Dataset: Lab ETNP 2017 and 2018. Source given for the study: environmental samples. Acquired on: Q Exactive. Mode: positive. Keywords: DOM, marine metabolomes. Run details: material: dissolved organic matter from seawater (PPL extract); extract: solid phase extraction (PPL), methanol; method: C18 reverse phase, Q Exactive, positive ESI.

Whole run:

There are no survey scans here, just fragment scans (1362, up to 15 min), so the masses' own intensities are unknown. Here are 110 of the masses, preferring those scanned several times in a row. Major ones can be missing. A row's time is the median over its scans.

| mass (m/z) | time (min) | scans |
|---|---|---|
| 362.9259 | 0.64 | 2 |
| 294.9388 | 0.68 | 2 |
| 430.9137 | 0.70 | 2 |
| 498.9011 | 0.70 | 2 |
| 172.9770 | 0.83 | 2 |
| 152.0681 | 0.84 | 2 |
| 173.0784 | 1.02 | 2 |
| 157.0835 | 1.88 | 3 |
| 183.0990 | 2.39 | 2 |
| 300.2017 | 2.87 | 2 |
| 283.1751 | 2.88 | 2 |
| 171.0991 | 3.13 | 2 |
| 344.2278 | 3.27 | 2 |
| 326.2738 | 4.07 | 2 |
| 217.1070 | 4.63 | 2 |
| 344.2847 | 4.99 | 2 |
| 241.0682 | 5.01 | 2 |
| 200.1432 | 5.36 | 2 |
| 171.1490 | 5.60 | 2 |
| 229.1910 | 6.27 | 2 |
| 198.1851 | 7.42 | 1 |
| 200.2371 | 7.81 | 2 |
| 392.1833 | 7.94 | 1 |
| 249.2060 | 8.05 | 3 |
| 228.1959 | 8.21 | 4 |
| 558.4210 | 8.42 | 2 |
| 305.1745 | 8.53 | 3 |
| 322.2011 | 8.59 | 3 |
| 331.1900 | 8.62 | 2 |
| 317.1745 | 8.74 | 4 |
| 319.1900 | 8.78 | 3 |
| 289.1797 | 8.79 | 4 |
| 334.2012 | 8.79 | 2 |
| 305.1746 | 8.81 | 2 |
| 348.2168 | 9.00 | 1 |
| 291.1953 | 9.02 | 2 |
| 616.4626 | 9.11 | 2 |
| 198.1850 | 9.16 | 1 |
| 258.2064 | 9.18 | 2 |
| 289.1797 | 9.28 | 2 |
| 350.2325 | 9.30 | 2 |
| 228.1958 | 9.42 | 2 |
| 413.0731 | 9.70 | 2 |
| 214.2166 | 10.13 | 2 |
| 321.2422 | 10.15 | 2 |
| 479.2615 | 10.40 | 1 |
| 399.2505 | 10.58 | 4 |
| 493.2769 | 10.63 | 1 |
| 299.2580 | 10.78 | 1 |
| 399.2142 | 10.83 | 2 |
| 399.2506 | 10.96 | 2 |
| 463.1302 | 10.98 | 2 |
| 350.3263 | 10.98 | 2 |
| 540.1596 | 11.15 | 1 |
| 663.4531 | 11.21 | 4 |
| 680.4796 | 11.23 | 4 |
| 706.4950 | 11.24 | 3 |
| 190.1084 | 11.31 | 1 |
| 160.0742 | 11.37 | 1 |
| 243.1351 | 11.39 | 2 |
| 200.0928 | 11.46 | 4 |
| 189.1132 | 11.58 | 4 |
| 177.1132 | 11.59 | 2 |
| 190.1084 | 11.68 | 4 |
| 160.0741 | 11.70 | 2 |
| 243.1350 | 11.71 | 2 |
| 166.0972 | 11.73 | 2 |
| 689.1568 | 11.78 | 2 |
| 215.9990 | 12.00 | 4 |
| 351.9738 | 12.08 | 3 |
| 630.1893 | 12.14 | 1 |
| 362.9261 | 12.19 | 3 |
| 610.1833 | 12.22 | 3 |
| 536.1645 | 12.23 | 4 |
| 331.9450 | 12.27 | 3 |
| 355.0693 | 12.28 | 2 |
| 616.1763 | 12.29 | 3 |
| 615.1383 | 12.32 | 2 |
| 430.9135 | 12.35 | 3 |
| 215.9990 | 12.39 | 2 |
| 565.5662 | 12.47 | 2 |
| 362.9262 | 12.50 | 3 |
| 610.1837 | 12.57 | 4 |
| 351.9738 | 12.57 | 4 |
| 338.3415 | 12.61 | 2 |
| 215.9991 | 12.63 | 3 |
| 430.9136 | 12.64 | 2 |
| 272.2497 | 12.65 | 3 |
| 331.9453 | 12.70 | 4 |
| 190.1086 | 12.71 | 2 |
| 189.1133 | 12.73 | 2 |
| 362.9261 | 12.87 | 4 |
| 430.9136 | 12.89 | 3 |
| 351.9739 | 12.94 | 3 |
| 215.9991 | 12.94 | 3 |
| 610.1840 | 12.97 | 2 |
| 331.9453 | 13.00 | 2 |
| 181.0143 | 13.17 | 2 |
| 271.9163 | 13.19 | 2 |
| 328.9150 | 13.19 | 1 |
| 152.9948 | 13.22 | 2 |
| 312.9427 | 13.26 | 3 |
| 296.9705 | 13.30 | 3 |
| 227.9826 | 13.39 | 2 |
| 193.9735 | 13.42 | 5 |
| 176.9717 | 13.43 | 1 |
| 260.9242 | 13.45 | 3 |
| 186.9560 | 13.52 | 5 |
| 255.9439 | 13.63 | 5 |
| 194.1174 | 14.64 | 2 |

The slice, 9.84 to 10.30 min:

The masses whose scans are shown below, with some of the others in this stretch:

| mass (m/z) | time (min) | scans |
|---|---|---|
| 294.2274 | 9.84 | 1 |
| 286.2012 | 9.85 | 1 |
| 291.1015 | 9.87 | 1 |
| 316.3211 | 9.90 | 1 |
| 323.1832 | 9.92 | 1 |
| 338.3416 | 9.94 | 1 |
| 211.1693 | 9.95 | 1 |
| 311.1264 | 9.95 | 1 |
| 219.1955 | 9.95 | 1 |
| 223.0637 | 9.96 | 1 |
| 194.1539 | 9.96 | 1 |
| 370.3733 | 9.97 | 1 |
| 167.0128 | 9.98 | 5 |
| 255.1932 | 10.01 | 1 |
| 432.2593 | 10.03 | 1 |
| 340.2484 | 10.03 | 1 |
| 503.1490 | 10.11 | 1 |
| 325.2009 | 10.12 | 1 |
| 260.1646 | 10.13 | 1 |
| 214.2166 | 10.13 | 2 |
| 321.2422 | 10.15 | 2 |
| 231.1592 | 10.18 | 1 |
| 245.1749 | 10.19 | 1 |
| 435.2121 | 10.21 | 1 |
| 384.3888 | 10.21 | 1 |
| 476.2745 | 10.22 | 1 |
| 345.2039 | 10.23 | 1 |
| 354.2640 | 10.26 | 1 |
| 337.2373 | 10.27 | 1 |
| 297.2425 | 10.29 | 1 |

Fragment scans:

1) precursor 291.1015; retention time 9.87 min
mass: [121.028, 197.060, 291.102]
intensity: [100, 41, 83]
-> Composition C19H15O3+; not identified further. (p = 0.99). Class: Benzene and substituted derivatives.
Peak formulas, by exact mass: 121.028 C7H5O2+; 197.060 C13H9O2+ (loss of C6H6O); 291.102 precursor

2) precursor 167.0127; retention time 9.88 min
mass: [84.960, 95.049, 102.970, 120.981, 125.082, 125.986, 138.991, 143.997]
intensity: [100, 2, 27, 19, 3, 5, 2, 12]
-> Likely inorganic or metal-containing ion. (p = 0.80)

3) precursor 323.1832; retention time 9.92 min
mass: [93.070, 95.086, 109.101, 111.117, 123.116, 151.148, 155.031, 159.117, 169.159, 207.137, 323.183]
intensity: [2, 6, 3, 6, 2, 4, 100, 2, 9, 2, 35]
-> Ion formula probably C16H28NaO5+. (p = 0.66).
Peak formulas, by exact mass: 95.086 C7H11+; 111.117 C8H15+; 155.031 C5H8NaO4+; 169.159 C11H21O+; 323.183 precursor

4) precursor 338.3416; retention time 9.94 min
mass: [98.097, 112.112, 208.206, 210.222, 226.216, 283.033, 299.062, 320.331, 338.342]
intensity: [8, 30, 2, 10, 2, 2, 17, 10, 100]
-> Ion formula probably C22H44NO+. (p = 0.84).
Peak formulas, by exact mass: 98.097 C6H12N+; 112.112 C7H14N+; 208.206 C14H26N+; 210.222 C14H28N+; 226.216 C14H28NO+; 320.331 C22H42N+ (loss of H2O); 338.342 precursor

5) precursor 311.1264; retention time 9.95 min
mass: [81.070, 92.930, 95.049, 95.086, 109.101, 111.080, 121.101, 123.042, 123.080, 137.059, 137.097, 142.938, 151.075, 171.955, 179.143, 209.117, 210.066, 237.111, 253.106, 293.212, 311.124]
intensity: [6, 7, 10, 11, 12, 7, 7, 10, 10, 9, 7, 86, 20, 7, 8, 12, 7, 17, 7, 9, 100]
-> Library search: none. No formula scored well. Small ions: 123.080 C8H11O+, 121.101 C9H13+, 111.080 C7H11O+, 109.101 C8H13+, 95.086 C7H11+, 95.049 C6H7O+, 81.070 C6H9+.

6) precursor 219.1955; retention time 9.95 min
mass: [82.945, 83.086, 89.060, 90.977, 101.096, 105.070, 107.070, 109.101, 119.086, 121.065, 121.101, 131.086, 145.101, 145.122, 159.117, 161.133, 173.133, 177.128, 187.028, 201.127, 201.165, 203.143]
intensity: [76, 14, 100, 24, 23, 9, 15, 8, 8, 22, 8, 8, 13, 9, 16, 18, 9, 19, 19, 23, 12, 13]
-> Composition C12H27O3+; not identified further. A better scan would help confirm this.

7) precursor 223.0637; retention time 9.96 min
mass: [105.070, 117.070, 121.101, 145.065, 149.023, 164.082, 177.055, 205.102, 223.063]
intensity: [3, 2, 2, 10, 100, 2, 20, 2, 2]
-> Reads as calcium adduct ion (CaC10H15O3+). (p = 0.57)

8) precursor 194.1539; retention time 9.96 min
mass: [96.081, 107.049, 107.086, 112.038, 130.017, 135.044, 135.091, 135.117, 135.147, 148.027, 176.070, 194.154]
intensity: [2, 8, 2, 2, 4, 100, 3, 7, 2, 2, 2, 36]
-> Ion formula probably C12H20NO+.

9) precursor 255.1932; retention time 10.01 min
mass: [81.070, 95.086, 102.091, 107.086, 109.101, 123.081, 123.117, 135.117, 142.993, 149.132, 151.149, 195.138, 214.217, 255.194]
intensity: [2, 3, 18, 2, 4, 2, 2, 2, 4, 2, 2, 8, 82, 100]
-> Ion formula probably C13H28NaO3+. This ion alone may not settle the call.

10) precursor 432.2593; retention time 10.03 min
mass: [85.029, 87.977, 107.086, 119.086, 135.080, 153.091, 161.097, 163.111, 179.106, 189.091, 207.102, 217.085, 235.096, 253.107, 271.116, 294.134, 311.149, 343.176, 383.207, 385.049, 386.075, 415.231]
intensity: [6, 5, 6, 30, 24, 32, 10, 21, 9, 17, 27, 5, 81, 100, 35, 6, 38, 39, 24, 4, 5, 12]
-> Ion formula probably C21H38NO8+. A better scan would help confirm this. (p = 0.70).
Peak formulas, by exact mass: 85.029 C4H5O2+; 107.086 C8H11+; 119.086 C9H11+; 135.080 C9H11O+; 153.091 C9H13O2+; 161.097 C11H13O+; 163.111 C11H15O+; 179.106 C11H15O2+; 189.091 C12H13O2+; 207.102 C12H15O3+; 217.085 C13H13O3+; 235.096 C13H15O4+; 343.176 C17H27O7+ (loss of C4H11NO); 383.207 C20H31O7+; 415.231 C21H35O8+ (loss of NH3)

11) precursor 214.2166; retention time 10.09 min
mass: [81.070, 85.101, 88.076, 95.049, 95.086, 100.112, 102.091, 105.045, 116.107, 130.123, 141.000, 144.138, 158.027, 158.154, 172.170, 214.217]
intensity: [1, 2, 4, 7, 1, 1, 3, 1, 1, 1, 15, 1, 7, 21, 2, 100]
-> Likely formula C13H27NO ([M+H]+, ion C13H28NO+). (p = 1.00).
Ranked candidates for C13H27NO [M+H]+: 10% N-pentyloctanamide, CCCCCCCC(=O)NCCCCC; 10% N-butylnonanamide, CCCCCCCCC(=O)NCCCC; 80% other
Peak formulas, by exact mass: 81.070 C6H9+; 85.101 C6H13+; 88.076 C4H10NO+; 95.086 C7H11+; 102.091 C5H12NO+; 116.107 C6H14NO+ (loss of C7H14); 144.138 C8H18NO+ (loss of C5H10); 158.154 C9H20NO+ (loss of C4H8); 172.170 C10H22NO+ (loss of C3H6); 214.217 precursor

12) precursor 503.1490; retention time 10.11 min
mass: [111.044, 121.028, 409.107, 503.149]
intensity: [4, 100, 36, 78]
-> Likely formula C32H22O6 ([M+H]+, ion C32H23O6+). (p = 0.89). Class: Benzene and substituted derivatives.
Peak formulas, by exact mass: 121.028 C7H5O2+; 409.107 C26H17O5+ (loss of C6H6O); 503.149 precursor

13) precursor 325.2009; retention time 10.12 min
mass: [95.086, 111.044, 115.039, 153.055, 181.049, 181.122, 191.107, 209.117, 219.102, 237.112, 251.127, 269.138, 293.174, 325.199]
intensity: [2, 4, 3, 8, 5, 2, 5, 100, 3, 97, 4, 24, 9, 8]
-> Likely formula C18H28O5 ([M+H]+, ion C18H29O5+). (p = 0.84).
Peak formulas, by exact mass: 111.044 C6H7O2+; 153.055 C8H9O3+; 181.049 C9H9O4+; 191.107 C12H15O2+; 209.117 C12H17O3+; 237.112 C13H17O4+ (loss of C5H12O); 251.127 C14H19O4+ (loss of C4H10O); 269.138 C14H21O5+ (loss of C4H8); 293.174 C17H25O4+ (loss of CH4O); 325.199 precursor

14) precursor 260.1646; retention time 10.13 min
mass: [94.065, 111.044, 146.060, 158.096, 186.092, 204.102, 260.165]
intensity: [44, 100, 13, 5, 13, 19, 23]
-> Likely formula C16H21NO2 ([M+H]+, ion C16H22NO2+). (p = 0.88). Class: Benzene and substituted derivatives.
Peak formulas, by exact mass: 94.065 C6H8N+; 111.044 C6H7O2+; 146.060 C9H8NO+; 158.096 C11H12N+; 186.092 C12H12NO+ (loss of C4H10O); 204.102 C12H14NO2+ (loss of C4H8); 260.165 precursor

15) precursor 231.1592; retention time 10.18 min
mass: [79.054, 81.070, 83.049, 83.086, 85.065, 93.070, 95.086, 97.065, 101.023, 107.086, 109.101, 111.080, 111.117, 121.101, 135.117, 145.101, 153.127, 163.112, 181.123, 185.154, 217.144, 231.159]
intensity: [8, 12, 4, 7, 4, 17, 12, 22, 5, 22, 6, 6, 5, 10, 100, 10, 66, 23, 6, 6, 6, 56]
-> Composition C12H23O4+; not identified further. (p = 1.00).
Peak formulas, by exact mass: 79.054 C6H7+; 81.070 C6H9+; 83.086 C6H11+; 93.070 C7H9+; 95.086 C7H11+; 97.065 C6H9O+; 101.023 C4H5O3+; 107.086 C8H11+; 109.101 C8H13+; 111.080 C7H11O+; 111.117 C8H15+; 121.101 C9H13+; 135.117 C10H15+; 145.101 C11H13+; 153.127 C10H17O+ (loss of C2H6O3); 163.112 C11H15O+; 181.123 C11H17O2+; 185.154 C11H21O2+ (loss of CH2O2); 217.144 C11H21O4+ (loss of CH2); 231.159 precursor

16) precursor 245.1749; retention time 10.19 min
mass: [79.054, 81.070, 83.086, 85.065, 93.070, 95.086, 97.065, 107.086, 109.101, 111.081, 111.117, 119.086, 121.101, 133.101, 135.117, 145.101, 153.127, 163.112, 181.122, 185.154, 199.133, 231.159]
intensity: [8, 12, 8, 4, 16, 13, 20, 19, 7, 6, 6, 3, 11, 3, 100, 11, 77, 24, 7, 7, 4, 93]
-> Likely formula C13H24O4 ([M+H]+, ion C13H25O4+). (p = 1.00). Class: Fatty Acyls.
Ranked candidates for C13H24O4 [M+H]+: 14% Dimethyl undecanedioate, COC(=O)CCCCCCCCCC(=O)OC; 4% 12-methoxy-12-oxododecanoic acid, COC(=O)CCCCCCCCCCC(=O)O; 82% other
Peak formulas, by exact mass: 79.054 C6H7+; 81.070 C6H9+; 83.086 C6H11+; 85.065 C5H9O+; 93.070 C7H9+; 95.086 C7H11+; 97.065 C6H9O+; 107.086 C8H11+; 109.101 C8H13+; 111.081 C7H11O+; 111.117 C8H15+; 121.101 C9H13+; 135.117 C10H15+; 145.101 C11H13+; 153.127 C10H17O+ (loss of C3H8O3); 163.112 C11H15O+; 181.122 C11H17O2+; 185.154 C11H21O2+ (loss of C2H4O2); 231.159 C12H23O4+ (loss of CH2)

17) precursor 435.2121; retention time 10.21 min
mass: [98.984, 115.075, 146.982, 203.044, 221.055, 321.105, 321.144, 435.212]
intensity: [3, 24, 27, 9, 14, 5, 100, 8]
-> Likely formula C18H37O8P ([M+Na]+, ion C18H37NaO8P+). (p = 0.98).
Ranked candidates for C18H37O8P [M+Na]+: 11% bis(2-butoxyethyl) 2-(4-oxobutoxy)ethyl phosphate, CCCCOCCOP(=O)(OCCOCCCC)OCCOCCCC=O; 8% CCCCOCCOP(=O)(OCCOCCCC)OCCOC(=O)CCC (in silico); 3% CCCCOCCOP(=O)(OCCOCCCC)OCCOC(=O)C(C)C (in silico); 78% other
Peak formulas, by exact mass: 115.075 C6H11O2+; 146.982 C2H5NaO4P+; 203.044 C6H13NaO4P+; 221.055 C6H15NaO5P+; 321.144 C12H27NaO6P+; 435.212 precursor

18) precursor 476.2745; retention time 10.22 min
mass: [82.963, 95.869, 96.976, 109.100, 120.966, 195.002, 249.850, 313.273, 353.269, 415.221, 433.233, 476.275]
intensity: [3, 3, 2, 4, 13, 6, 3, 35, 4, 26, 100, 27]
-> LPE 16:0, C21H44NO7P, [M+Na]+ (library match).
Peak formulas, by exact mass: 195.002 C3H9NaO6P+; 313.273 C19H37O3+; 415.221 C19H37NaO6P+ (loss of C2H7NO); 433.233 C19H39NaO7P+ (loss of C2H5N); 476.275 precursor

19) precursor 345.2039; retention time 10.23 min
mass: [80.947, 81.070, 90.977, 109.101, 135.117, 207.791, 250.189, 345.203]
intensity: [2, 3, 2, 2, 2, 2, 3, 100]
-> Ion formula probably C19H30NaO4+. (p = 0.71).
Ranked candidates for C19H30O4 [M+Na]+: 12% 4-(12-hydroxydodecoxy)benzoic acid, O=C(O)c1ccc(OCCCCCCCCCCCCO)cc1; 88% other
Peak formulas, by exact mass: 81.070 C6H9+; 109.101 C8H13+; 135.117 C10H15+; 345.203 precursor

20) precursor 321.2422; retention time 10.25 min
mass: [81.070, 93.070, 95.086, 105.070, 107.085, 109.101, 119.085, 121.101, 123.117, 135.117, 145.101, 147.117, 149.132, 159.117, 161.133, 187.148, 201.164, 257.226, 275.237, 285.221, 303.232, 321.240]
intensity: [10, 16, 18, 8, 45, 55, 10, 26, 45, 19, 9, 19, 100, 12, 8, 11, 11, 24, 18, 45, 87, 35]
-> Composition C20H33O3+; not identified further. (p = 1.00). Class: Prenol lipids.
Peak formulas, by exact mass: 81.070 C6H9+; 93.070 C7H9+; 95.086 C7H11+; 105.070 C8H9+; 107.085 C8H11+; 109.101 C8H13+; 119.085 C9H11+; 121.101 C9H13+; 123.117 C9H15+; 135.117 C10H15+; 145.101 C11H13+; 147.117 C11H15+; 149.132 C11H17+; 159.117 C12H15+; 161.133 C12H17+; 187.148 C14H19+; 201.164 C15H21+; 257.226 C19H29+ (loss of CH2O2 + H2O); 275.237 C19H31O+ (loss of CH2O2); 285.221 C20H29O+ (loss of 2 H2O); 303.232 C20H31O2+ (loss of H2O); 321.240 precursor

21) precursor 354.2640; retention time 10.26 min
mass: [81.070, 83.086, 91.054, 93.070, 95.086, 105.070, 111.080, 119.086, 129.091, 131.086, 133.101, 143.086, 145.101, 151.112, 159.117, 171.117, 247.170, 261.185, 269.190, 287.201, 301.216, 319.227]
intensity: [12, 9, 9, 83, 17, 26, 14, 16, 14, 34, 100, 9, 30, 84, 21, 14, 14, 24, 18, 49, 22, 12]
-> Likely formula C20H32O4 ([M+NH4]+, ion C20H36NO4+). (p = 0.99).
Peak formulas, by exact mass: 81.070 C6H9+; 83.086 C6H11+; 91.054 C7H7+; 93.070 C7H9+; 95.086 C7H11+; 105.070 C8H9+; 111.080 C7H11O+; 119.086 C9H11+; 129.091 C7H13O2+; 131.086 C10H11+; 133.101 C10H13+; 143.086 C11H11+; 145.101 C11H13+; 151.112 C10H15O+; 159.117 C12H15+; 171.117 C13H15+; 261.185 C17H25O2+; 269.190 C19H25O+; 287.201 C19H27O2+; 301.216 C20H29O2+ (loss of 2 H2O + NH3); 319.227 C20H31O3+ (loss of H2O + NH3)

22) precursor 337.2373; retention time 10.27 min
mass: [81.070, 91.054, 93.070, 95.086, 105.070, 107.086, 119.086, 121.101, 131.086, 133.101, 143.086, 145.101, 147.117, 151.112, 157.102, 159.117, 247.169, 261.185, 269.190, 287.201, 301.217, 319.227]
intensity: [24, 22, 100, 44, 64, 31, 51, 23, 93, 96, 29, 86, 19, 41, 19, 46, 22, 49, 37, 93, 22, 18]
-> Appears at about the same time as scan 21, and the two masses fit one molecule, C20H32O4, as [M+NH4]+ there and [M+H]+ here. The ion is then C20H33O4+.
Peak formulas, by exact mass: 81.070 C6H9+; 91.054 C7H7+; 93.070 C7H9+; 95.086 C7H11+; 105.070 C8H9+; 107.086 C8H11+; 119.086 C9H11+; 121.101 C9H13+; 131.086 C10H11+; 133.101 C10H13+; 143.086 C11H11+; 145.101 C11H13+; 147.117 C11H15+; 151.112 C10H15O+; 157.102 C12H13+; 159.117 C12H15+; 247.169 C16H23O2+ (loss of C4H10O2); 261.185 C17H25O2+ (loss of C3H8O2); 269.190 C19H25O+; 287.201 C19H27O2+; 301.217 C20H29O2+ (loss of 2 H2O); 319.227 C20H31O3+ (loss of H2O)

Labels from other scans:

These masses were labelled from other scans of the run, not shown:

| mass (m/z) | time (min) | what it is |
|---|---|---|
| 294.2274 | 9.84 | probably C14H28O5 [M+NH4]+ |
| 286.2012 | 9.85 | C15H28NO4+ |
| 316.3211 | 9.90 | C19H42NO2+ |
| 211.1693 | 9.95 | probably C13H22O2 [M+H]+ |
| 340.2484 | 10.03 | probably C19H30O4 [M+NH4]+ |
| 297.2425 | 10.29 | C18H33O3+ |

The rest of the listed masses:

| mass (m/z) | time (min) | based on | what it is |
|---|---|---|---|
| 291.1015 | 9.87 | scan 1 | C19H15O3+ |
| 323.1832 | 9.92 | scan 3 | tentatively C16H28NaO5+ |
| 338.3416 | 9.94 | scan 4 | tentatively C22H44NO+ |
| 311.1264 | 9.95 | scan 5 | unassigned |
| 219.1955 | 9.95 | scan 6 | probably C12H27O3+ |
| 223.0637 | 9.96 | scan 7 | probably a calcium adduct ion |
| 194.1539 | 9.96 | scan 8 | tentatively C12H20NO+ |
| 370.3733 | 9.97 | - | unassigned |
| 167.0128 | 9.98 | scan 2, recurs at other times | probably an inorganic or metal-containing ion (perhaps background, or a peak's tail) |
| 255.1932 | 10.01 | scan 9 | tentatively C13H28NaO3+ |
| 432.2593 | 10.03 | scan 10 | tentatively C21H38NO8+ |
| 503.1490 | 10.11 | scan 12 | probably C32H22O6 [M+H]+ |
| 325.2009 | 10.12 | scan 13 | probably C18H28O5 [M+H]+ |
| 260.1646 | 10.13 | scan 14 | probably C16H21NO2 [M+H]+ |
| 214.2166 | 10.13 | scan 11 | probably C13H27NO [M+H]+ |
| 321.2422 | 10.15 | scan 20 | C20H33O3+ |
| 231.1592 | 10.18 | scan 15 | C12H23O4+ |
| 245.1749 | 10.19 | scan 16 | probably C13H24O4 [M+H]+ |
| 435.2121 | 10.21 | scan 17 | probably C18H37O8P [M+Na]+ |
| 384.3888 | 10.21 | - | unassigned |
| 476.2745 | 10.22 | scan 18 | putatively LPE 16:0, C21H44NO7P [M+Na]+ |
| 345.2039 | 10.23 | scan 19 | tentatively C19H30NaO4+ |
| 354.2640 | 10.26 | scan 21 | probably C20H32O4 [M+NH4]+ |
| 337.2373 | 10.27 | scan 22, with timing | probably [M+H]+ of the molecule that gives 354.2640 (C20H32O4) |

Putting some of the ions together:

- At 10.26 min, 2 masses probably come from one molecule, C20H32O4: 354.2640 [M+NH4]+ and 337.2373 [M+H]+.